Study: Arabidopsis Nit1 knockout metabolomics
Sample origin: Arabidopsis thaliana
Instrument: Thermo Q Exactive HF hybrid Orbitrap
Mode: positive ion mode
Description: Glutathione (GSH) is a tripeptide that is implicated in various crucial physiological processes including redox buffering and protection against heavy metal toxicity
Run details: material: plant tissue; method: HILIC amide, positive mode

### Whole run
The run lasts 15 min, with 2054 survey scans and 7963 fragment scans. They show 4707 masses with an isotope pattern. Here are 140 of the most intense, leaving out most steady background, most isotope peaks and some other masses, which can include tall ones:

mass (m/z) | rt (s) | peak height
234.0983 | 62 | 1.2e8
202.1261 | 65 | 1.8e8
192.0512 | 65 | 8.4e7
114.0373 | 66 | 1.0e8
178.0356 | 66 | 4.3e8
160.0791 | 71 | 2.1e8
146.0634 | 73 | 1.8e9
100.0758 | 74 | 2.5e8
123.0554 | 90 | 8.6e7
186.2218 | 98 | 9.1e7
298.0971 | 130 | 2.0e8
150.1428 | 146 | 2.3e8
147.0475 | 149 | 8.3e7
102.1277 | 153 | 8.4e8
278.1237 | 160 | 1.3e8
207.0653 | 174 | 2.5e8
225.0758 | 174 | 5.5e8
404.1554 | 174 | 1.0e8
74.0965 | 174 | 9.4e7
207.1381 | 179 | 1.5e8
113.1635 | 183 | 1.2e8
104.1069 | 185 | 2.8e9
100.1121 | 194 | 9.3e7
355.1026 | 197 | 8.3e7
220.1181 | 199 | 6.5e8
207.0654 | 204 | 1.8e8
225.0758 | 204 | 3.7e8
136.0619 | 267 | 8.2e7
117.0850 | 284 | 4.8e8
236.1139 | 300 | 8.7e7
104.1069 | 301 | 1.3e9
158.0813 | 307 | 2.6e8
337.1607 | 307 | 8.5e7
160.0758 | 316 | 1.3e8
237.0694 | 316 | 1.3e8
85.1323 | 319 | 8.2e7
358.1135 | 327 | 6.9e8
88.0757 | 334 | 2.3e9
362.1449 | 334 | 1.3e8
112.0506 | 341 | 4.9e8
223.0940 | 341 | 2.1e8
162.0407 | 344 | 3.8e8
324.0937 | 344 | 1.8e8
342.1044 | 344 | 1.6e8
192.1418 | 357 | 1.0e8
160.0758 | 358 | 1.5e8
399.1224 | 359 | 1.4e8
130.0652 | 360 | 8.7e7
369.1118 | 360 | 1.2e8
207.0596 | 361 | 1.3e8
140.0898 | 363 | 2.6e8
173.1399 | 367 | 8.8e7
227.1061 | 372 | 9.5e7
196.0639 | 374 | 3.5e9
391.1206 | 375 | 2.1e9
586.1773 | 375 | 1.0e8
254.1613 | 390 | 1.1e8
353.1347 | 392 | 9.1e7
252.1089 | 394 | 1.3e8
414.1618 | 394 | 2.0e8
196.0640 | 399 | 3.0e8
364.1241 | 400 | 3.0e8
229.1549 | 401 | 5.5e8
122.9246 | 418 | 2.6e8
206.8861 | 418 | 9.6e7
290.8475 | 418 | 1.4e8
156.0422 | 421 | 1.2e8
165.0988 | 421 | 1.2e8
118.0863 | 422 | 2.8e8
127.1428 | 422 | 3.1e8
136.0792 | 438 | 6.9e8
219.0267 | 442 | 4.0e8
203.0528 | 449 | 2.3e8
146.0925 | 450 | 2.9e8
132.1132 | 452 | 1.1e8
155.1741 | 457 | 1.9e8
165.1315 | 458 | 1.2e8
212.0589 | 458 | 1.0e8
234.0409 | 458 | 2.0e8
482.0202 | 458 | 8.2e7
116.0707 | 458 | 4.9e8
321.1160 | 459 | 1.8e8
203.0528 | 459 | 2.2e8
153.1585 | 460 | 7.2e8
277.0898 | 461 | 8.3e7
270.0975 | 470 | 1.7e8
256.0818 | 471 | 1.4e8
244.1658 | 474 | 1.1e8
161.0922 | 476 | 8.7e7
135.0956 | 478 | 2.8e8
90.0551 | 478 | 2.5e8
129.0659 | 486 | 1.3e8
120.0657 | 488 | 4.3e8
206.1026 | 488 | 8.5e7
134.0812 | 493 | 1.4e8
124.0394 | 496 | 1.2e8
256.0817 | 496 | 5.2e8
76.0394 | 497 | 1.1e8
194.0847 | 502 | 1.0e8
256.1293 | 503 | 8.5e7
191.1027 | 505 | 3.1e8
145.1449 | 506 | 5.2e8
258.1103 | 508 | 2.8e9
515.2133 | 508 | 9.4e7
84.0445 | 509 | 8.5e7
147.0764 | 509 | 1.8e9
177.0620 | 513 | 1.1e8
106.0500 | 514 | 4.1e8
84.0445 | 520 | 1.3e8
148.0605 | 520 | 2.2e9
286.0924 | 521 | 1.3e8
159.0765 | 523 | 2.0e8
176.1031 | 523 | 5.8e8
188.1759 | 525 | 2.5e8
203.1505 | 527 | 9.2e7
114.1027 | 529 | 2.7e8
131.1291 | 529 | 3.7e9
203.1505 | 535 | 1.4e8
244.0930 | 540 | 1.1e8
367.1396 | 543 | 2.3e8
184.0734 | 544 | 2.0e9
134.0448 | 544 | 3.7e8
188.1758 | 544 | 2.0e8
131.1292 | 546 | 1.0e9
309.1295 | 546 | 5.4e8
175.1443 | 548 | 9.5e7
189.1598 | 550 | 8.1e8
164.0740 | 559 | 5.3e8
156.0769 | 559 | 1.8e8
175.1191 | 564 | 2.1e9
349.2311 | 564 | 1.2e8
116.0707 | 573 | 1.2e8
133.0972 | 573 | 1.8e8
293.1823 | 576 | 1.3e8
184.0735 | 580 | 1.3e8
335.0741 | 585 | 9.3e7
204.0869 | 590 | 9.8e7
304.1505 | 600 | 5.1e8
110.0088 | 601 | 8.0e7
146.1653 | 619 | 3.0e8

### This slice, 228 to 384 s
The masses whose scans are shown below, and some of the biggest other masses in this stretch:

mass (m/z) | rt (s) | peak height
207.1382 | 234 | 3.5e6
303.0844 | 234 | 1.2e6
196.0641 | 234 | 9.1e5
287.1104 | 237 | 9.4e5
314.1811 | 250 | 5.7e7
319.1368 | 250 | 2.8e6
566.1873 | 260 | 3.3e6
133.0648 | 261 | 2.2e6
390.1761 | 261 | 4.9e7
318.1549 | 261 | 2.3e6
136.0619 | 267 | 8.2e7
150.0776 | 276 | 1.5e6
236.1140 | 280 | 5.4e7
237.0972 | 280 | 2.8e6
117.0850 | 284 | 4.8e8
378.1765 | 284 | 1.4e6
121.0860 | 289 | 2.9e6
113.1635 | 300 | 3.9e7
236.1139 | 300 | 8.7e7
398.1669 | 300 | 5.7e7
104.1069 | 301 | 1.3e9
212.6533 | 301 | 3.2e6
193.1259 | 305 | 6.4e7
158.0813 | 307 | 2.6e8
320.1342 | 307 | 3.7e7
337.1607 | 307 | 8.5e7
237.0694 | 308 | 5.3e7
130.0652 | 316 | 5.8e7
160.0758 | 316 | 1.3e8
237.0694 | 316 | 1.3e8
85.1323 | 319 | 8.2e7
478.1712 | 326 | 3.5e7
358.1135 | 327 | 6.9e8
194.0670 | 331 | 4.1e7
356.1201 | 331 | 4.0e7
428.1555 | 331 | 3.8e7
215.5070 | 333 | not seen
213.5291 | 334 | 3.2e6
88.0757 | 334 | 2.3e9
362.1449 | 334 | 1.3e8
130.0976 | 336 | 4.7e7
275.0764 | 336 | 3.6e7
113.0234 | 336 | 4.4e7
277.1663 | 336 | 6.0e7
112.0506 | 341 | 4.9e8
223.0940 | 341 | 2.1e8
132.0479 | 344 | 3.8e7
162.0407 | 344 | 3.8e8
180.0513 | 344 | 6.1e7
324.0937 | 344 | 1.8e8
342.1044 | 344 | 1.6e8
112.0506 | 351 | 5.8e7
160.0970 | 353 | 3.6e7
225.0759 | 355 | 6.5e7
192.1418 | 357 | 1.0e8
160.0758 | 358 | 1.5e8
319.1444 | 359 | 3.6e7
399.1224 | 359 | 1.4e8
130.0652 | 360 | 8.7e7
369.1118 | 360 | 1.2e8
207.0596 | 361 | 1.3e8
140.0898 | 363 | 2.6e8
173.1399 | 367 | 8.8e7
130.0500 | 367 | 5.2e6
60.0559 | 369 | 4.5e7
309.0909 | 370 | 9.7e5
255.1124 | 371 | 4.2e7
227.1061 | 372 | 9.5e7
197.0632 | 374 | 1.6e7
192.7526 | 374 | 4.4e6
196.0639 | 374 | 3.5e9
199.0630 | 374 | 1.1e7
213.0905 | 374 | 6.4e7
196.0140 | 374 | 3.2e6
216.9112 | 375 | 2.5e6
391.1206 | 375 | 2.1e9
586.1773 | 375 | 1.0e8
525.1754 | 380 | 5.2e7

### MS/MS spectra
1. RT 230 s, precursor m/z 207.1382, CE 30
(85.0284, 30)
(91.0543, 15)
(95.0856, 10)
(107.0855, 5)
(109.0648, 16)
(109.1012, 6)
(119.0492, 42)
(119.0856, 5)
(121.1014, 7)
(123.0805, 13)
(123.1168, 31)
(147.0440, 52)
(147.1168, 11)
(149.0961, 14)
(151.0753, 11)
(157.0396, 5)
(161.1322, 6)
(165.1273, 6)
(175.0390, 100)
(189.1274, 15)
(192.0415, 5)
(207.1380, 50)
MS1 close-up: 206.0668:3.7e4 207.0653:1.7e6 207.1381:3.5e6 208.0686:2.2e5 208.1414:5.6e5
Mass differences fit H2O to 189.1274, C4H8 to 151.0753, C2H4O2 to 147.1168. The ion is C13H19O2+. Estimated probability 0.98.
Structure candidates for C13H18O2 [M+H]+, most likely first: 3,5,5-trimethyl-4-[(E)-3-oxobut-1-enyl]cyclohex-2-en-1-one, CC(=O)C=CC1C(C)=CC(=O)CC1(C)C: 0.08 | 4-Oxo-b-ionone, CC(=O)C=CC1=C(C)C(=O)CCC1(C)C: 0.03 | other: 0.89

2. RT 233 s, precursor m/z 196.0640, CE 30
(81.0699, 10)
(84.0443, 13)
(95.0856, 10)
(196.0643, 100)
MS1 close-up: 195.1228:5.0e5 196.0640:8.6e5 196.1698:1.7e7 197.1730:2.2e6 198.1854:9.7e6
[M+H]+ of C6H13NO4S, probably MES, O=S(=O)(O)CCN1CCOCC1. A better scan would help confirm this. Estimated probability 0.88. The spectrum may be mixed.
Structure candidates for C6H13NO4S [M+H]+, most likely first: MES, O=S(=O)(O)CCN1CCOCC1: 0.88 | other: 0.12

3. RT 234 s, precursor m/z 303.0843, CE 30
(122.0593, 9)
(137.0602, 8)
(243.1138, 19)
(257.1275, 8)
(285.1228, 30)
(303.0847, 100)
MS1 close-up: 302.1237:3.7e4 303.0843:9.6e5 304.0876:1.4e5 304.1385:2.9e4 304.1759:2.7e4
The ion is C11H20KO7+. This ion alone may not settle the call.

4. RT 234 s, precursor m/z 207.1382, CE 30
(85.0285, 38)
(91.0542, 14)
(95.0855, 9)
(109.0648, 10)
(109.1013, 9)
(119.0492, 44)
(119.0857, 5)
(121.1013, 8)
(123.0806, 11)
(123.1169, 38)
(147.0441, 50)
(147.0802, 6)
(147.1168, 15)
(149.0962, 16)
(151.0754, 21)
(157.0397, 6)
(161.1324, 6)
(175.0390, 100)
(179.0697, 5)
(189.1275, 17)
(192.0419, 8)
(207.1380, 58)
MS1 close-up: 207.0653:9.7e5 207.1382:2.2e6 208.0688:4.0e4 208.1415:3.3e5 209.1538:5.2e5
Mass differences fit H2O to 189.1275, C4H8 to 151.0754, C2H4O2 to 147.1168. Ion C13H19O2+, likely [M+H]+ of C13H18O2; structure open. Estimated probability 0.72.
Structure candidates for C13H18O2 [M+H]+, most likely first: CC1=CCC2(O1)C(C)=CC(=O)CC2(C)C: 0.08 | 3,5,5-trimethyl-4-[(E)-3-oxobut-1-enyl]cyclohex-2-en-1-one, CC(=O)C=CC1C(C)=CC(=O)CC1(C)C: 0.08 | CC1=CC2=CCC(C)(C)C2(O)CC(=O)C1: 0.04 | other: 0.80

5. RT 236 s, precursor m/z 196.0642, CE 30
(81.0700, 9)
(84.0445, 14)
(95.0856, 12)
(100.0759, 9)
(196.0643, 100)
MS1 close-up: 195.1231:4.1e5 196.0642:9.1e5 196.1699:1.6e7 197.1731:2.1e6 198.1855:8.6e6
[M+H]+ of C6H13NO4S, probably MES, O=S(=O)(O)CCN1CCOCC1. Estimated probability 0.75. The spectrum may be mixed.
Structure candidates for C6H13NO4S [M+H]+, most likely first: MES, O=S(=O)(O)CCN1CCOCC1: 0.75 | other: 0.25

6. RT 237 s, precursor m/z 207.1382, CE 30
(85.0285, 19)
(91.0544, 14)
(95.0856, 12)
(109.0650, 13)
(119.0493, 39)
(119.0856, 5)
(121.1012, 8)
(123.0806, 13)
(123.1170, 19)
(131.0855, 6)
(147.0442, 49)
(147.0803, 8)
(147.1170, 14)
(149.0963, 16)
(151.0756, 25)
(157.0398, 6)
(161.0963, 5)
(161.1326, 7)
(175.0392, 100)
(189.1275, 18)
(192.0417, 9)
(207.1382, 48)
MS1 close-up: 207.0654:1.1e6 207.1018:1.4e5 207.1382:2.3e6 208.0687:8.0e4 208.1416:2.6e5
Mass differences fit H2O to 189.1275, C4H8 to 151.0756, C2H4O2 to 147.1170. The ion is C13H19O2+. Estimated probability 0.98.
Structure candidates for C13H18O2 [M+H]+, most likely first: 3,5,5-trimethyl-4-[(E)-3-oxobut-1-enyl]cyclohex-2-en-1-one, CC(=O)C=CC1C(C)=CC(=O)CC1(C)C: 0.08 | 4-Oxo-b-ionone, CC(=O)C=CC1=C(C)C(=O)CCC1(C)C: 0.03 | other: 0.89

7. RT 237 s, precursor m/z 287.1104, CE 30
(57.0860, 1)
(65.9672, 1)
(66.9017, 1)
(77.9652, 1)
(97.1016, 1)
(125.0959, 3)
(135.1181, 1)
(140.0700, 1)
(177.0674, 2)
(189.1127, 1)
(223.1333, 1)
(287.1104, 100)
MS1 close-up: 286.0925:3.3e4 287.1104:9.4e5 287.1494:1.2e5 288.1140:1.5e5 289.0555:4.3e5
The ion is C11H20NaO7+. This ion alone may not settle the call.

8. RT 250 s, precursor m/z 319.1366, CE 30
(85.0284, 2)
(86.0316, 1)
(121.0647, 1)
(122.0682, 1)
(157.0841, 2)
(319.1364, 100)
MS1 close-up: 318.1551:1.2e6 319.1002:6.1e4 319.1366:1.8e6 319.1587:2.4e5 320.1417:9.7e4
Ion C12H24NaO8+, likely [M+Na]+ of C12H24O8; structure open. Estimated probability 0.99.

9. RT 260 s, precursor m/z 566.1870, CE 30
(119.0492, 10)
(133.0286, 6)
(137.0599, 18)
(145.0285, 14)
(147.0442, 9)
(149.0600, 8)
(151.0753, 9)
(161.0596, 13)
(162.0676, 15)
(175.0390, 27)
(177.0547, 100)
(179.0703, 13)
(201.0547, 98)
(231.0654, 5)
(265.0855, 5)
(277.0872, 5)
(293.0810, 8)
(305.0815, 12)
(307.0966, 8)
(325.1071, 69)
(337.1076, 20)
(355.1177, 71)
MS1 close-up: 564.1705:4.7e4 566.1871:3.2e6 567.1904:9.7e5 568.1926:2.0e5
The ion is C26H32NO13+. Estimated probability 0.99.

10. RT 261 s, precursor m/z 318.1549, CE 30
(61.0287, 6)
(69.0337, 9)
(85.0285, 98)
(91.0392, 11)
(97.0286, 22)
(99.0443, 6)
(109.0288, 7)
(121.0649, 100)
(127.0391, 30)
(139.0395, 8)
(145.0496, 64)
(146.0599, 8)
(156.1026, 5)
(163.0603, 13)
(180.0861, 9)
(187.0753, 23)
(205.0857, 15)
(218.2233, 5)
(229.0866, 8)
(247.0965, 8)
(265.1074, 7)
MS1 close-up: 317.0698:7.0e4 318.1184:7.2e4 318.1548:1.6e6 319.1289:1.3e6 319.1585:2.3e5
The ion is C14H24NO7+. Estimated probability 1.00.

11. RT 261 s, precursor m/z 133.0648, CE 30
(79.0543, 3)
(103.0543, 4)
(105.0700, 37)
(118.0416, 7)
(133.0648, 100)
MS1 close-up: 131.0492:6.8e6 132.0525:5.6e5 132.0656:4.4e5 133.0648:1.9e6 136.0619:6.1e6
The ion is C9H9O+. Estimated probability 1.00.

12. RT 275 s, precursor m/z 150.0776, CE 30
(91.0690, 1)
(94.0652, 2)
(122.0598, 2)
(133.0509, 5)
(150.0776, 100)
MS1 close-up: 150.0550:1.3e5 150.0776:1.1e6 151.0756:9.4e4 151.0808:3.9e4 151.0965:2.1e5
Ion C6H8N5+, likely [M+H]+ of C6H7N5; structure open. Estimated probability 0.99.
Structure candidates for C6H7N5 [M+H]+, most likely first: 3-methyladenine, Cn1cnc(N)c2ncnc1-2: 0.07 | 7-Methyladenine, Cn1cnc2ncnc(N)c21: 0.07 | 6-amino-9-methyl-9H-purin-9-ium, CN1C=Nc2c(N)ncnc21: 0.06 | other: 0.80

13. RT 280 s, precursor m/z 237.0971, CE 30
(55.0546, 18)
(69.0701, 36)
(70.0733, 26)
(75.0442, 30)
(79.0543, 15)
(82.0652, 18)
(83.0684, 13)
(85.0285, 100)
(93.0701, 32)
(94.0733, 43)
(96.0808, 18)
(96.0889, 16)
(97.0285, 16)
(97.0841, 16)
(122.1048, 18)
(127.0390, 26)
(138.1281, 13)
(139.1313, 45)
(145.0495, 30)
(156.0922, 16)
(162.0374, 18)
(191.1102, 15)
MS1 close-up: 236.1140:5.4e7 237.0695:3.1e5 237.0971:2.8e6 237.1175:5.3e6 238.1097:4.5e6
The ion is C9H17O7+. This ion alone may not settle the call. Estimated probability 0.96.

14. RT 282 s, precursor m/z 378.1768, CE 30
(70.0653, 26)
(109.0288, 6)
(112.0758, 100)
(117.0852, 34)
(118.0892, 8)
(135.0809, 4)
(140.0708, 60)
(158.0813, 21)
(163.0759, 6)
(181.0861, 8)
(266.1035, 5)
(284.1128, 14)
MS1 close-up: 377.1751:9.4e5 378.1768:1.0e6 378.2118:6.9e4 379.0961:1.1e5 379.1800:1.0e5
Ion C16H28NO9+, likely [M+H]+ of C16H27NO9; structure open. Estimated probability 0.96.

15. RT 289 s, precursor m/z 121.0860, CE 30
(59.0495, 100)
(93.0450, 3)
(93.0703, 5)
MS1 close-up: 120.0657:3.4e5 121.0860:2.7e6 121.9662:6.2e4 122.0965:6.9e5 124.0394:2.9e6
Ion C5H13O3+, likely [M+H]+ of C5H12O3; structure open. Estimated probability 0.96.
Structure candidates for C5H12O3 [M+H]+, most likely first: 2-(2-Methoxyethoxy)ethanol, COCCOCCO: 0.11 | other: 0.89

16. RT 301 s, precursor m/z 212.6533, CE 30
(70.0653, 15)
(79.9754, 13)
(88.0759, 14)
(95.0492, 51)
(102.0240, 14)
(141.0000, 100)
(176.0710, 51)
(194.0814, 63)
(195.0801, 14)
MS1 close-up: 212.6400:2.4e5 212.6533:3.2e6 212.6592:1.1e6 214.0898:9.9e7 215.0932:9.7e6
No annotation.

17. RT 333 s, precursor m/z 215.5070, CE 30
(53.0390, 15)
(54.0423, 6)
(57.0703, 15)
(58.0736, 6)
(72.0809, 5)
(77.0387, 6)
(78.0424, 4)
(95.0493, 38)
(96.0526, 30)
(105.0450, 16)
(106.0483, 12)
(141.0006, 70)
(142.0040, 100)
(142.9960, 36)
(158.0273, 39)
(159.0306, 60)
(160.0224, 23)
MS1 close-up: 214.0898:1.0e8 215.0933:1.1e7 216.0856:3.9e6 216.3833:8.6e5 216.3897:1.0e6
No annotation.

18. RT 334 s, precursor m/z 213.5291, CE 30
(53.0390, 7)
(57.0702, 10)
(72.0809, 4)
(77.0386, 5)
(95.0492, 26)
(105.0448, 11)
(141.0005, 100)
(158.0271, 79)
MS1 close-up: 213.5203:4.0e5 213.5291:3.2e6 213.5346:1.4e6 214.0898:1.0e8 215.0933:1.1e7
No annotation.

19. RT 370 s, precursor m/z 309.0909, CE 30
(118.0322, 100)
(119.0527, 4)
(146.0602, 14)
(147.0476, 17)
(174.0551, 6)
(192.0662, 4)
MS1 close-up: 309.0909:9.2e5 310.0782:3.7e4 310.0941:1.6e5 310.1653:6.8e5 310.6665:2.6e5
Tentative composition C14H17N2O4S+. Estimated probability 0.58.

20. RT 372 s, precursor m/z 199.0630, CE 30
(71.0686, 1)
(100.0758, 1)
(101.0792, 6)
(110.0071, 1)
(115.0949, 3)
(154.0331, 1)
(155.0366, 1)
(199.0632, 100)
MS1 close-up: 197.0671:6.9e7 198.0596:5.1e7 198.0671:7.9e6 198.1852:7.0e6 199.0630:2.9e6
The ion is C6H13FNO3S+. What was isolated is the M+1 isotope of that ion.

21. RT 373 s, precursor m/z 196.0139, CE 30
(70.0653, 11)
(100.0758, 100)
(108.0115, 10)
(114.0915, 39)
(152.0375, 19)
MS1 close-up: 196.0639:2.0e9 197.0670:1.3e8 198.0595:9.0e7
Not annotated. The spectrum may be mixed.

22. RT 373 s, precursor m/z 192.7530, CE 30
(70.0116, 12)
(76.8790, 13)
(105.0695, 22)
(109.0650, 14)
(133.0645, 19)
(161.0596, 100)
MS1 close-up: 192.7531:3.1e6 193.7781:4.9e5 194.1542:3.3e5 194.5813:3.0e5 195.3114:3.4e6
Unknown.

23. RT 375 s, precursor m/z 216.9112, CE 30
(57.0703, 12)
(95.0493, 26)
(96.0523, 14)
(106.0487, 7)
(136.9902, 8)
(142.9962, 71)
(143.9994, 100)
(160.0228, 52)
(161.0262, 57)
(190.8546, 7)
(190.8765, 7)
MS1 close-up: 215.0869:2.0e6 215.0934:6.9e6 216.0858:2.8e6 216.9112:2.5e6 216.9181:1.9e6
Unassigned.

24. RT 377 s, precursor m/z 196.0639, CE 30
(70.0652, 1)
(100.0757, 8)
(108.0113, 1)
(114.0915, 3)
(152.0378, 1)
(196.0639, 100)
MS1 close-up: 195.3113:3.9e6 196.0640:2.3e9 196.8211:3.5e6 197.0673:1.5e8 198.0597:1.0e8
Putatively MES (C6H13NO4S, [M+H]+): N1(CCS(=O)(=O)O)CCOCC1

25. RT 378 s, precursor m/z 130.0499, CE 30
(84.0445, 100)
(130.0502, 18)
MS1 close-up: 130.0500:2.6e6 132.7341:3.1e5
Mass differences fit CH2O2 to 84.0445. Ion C5H8NO3+, likely [M+H]+ of C5H7NO3; structure open. Estimated probability 0.78.
Structure candidates for C5H7NO3 [M+H]+, most likely first: Pyroglutamic acid, O=C1CCC(C(=O)O)N1: 0.31 | 2-methylidene-1,3-oxazolidine-4-carboxylic acid, C=C1NC(C(=O)O)CO1: 0.06 | other: 0.63

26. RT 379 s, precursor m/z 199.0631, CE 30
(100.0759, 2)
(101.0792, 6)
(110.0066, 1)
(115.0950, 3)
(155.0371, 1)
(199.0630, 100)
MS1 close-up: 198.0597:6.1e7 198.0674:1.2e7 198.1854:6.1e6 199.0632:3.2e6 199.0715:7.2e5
The ion is C6H13FNO3S+. What was isolated is the M+1 isotope of that ion.

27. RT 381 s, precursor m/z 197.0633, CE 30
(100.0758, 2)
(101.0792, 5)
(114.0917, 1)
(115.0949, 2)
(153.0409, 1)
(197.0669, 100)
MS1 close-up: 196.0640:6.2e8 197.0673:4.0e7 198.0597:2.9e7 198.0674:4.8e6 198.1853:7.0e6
Unknown. The spectrum may be mixed.

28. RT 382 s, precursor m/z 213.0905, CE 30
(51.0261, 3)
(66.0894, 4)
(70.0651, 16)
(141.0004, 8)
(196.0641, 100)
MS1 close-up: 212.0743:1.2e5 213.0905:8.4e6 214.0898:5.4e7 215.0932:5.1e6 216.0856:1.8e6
Elutes with scan 24, and together they fit one molecule, C6H13NO4S, as [M+H]+ there and [M+NH4]+ here. The ion is then C6H17N2O4S+.

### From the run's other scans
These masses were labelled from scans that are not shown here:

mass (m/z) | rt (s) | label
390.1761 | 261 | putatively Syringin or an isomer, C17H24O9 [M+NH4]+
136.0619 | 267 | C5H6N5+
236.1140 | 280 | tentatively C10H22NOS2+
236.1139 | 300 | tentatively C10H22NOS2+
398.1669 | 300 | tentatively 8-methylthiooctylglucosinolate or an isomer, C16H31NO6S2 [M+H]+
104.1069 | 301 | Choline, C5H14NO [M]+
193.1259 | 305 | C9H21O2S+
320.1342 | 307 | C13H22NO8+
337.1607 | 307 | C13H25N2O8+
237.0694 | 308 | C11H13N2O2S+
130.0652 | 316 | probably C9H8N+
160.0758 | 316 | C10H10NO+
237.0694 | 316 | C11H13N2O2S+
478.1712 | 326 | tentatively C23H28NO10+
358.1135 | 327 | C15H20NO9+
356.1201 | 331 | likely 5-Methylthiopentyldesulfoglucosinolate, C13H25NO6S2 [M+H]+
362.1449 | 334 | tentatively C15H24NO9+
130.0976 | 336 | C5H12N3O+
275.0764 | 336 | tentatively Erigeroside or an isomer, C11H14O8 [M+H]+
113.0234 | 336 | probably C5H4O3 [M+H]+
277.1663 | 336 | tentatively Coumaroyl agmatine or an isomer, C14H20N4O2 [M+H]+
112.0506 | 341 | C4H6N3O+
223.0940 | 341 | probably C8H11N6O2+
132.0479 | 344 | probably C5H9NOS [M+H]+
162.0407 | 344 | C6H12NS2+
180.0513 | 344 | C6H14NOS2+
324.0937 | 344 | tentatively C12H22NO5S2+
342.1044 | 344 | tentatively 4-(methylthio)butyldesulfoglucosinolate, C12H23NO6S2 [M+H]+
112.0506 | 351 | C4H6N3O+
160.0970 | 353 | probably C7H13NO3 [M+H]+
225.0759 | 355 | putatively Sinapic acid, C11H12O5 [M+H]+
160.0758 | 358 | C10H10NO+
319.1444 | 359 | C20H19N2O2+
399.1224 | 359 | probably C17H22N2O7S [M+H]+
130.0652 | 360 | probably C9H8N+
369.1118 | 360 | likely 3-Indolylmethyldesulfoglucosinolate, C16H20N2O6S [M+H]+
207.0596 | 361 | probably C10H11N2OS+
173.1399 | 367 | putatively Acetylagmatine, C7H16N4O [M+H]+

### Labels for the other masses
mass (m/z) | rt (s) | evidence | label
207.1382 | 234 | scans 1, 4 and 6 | probably C13H18O2 [M+H]+
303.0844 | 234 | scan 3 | probably C11H20KO7+
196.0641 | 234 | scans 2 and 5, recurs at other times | likely MES, C6H13NO4S [M+H]+ (the spectrum may be mixed), usually a lab contaminant (perhaps background, or a peak's tail)
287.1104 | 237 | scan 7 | probably C11H20NaO7+
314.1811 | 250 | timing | probably [M+NH4]+ of the molecule that gives 319.1368 (C12H24O8)
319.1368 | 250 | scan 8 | probably C12H24O8 [M+Na]+
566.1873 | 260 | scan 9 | C26H32NO13+
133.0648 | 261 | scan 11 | C9H9O+
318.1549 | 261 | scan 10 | C14H24NO7+
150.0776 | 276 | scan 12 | probably C6H7N5 [M+H]+
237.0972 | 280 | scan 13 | probably C9H17O7+
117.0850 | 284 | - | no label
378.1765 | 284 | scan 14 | probably C16H27NO9 [M+H]+
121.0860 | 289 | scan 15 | probably C5H12O3 [M+H]+
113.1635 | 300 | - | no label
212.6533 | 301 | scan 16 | no label
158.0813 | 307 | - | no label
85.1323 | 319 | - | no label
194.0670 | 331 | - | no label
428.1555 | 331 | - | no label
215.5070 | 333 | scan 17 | no label
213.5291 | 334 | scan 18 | no label
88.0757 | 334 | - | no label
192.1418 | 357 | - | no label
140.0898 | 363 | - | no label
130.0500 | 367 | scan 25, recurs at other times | probably C5H7NO3 [M+H]+ (perhaps background, or a peak's tail)
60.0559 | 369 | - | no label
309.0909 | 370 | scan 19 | tentatively C14H17N2O4S+
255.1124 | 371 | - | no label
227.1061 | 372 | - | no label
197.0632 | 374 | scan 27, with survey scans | probably an isotope peak of 196.0639
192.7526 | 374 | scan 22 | no label
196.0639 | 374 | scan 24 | putatively MES, C6H13NO4S [M+H]+, usually a lab contaminant
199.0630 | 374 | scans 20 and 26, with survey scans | probably an isotope peak of 196.0639
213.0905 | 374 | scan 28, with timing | probably [M+NH4]+ of the molecule that gives 196.0639 (putatively MES), usually a lab contaminant
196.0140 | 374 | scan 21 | no label
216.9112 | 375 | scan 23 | no label
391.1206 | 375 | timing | probably [2M+H]+ of the molecule that gives 196.0639 (putatively MES), usually a lab contaminant
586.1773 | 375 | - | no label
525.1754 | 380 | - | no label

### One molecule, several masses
- At 250 s, 2 masses probably come from one molecule, C12H24O8: 319.1368 [M+Na]+ and 314.1811 [M+NH4]+.
- At 374 s, 3 masses probably come from one molecule, putatively MES (C6H13NO4S), usually a lab contaminant: 196.0639 [M+H]+, 213.0905 [M+NH4]+ and 391.1206 [2M+H]+.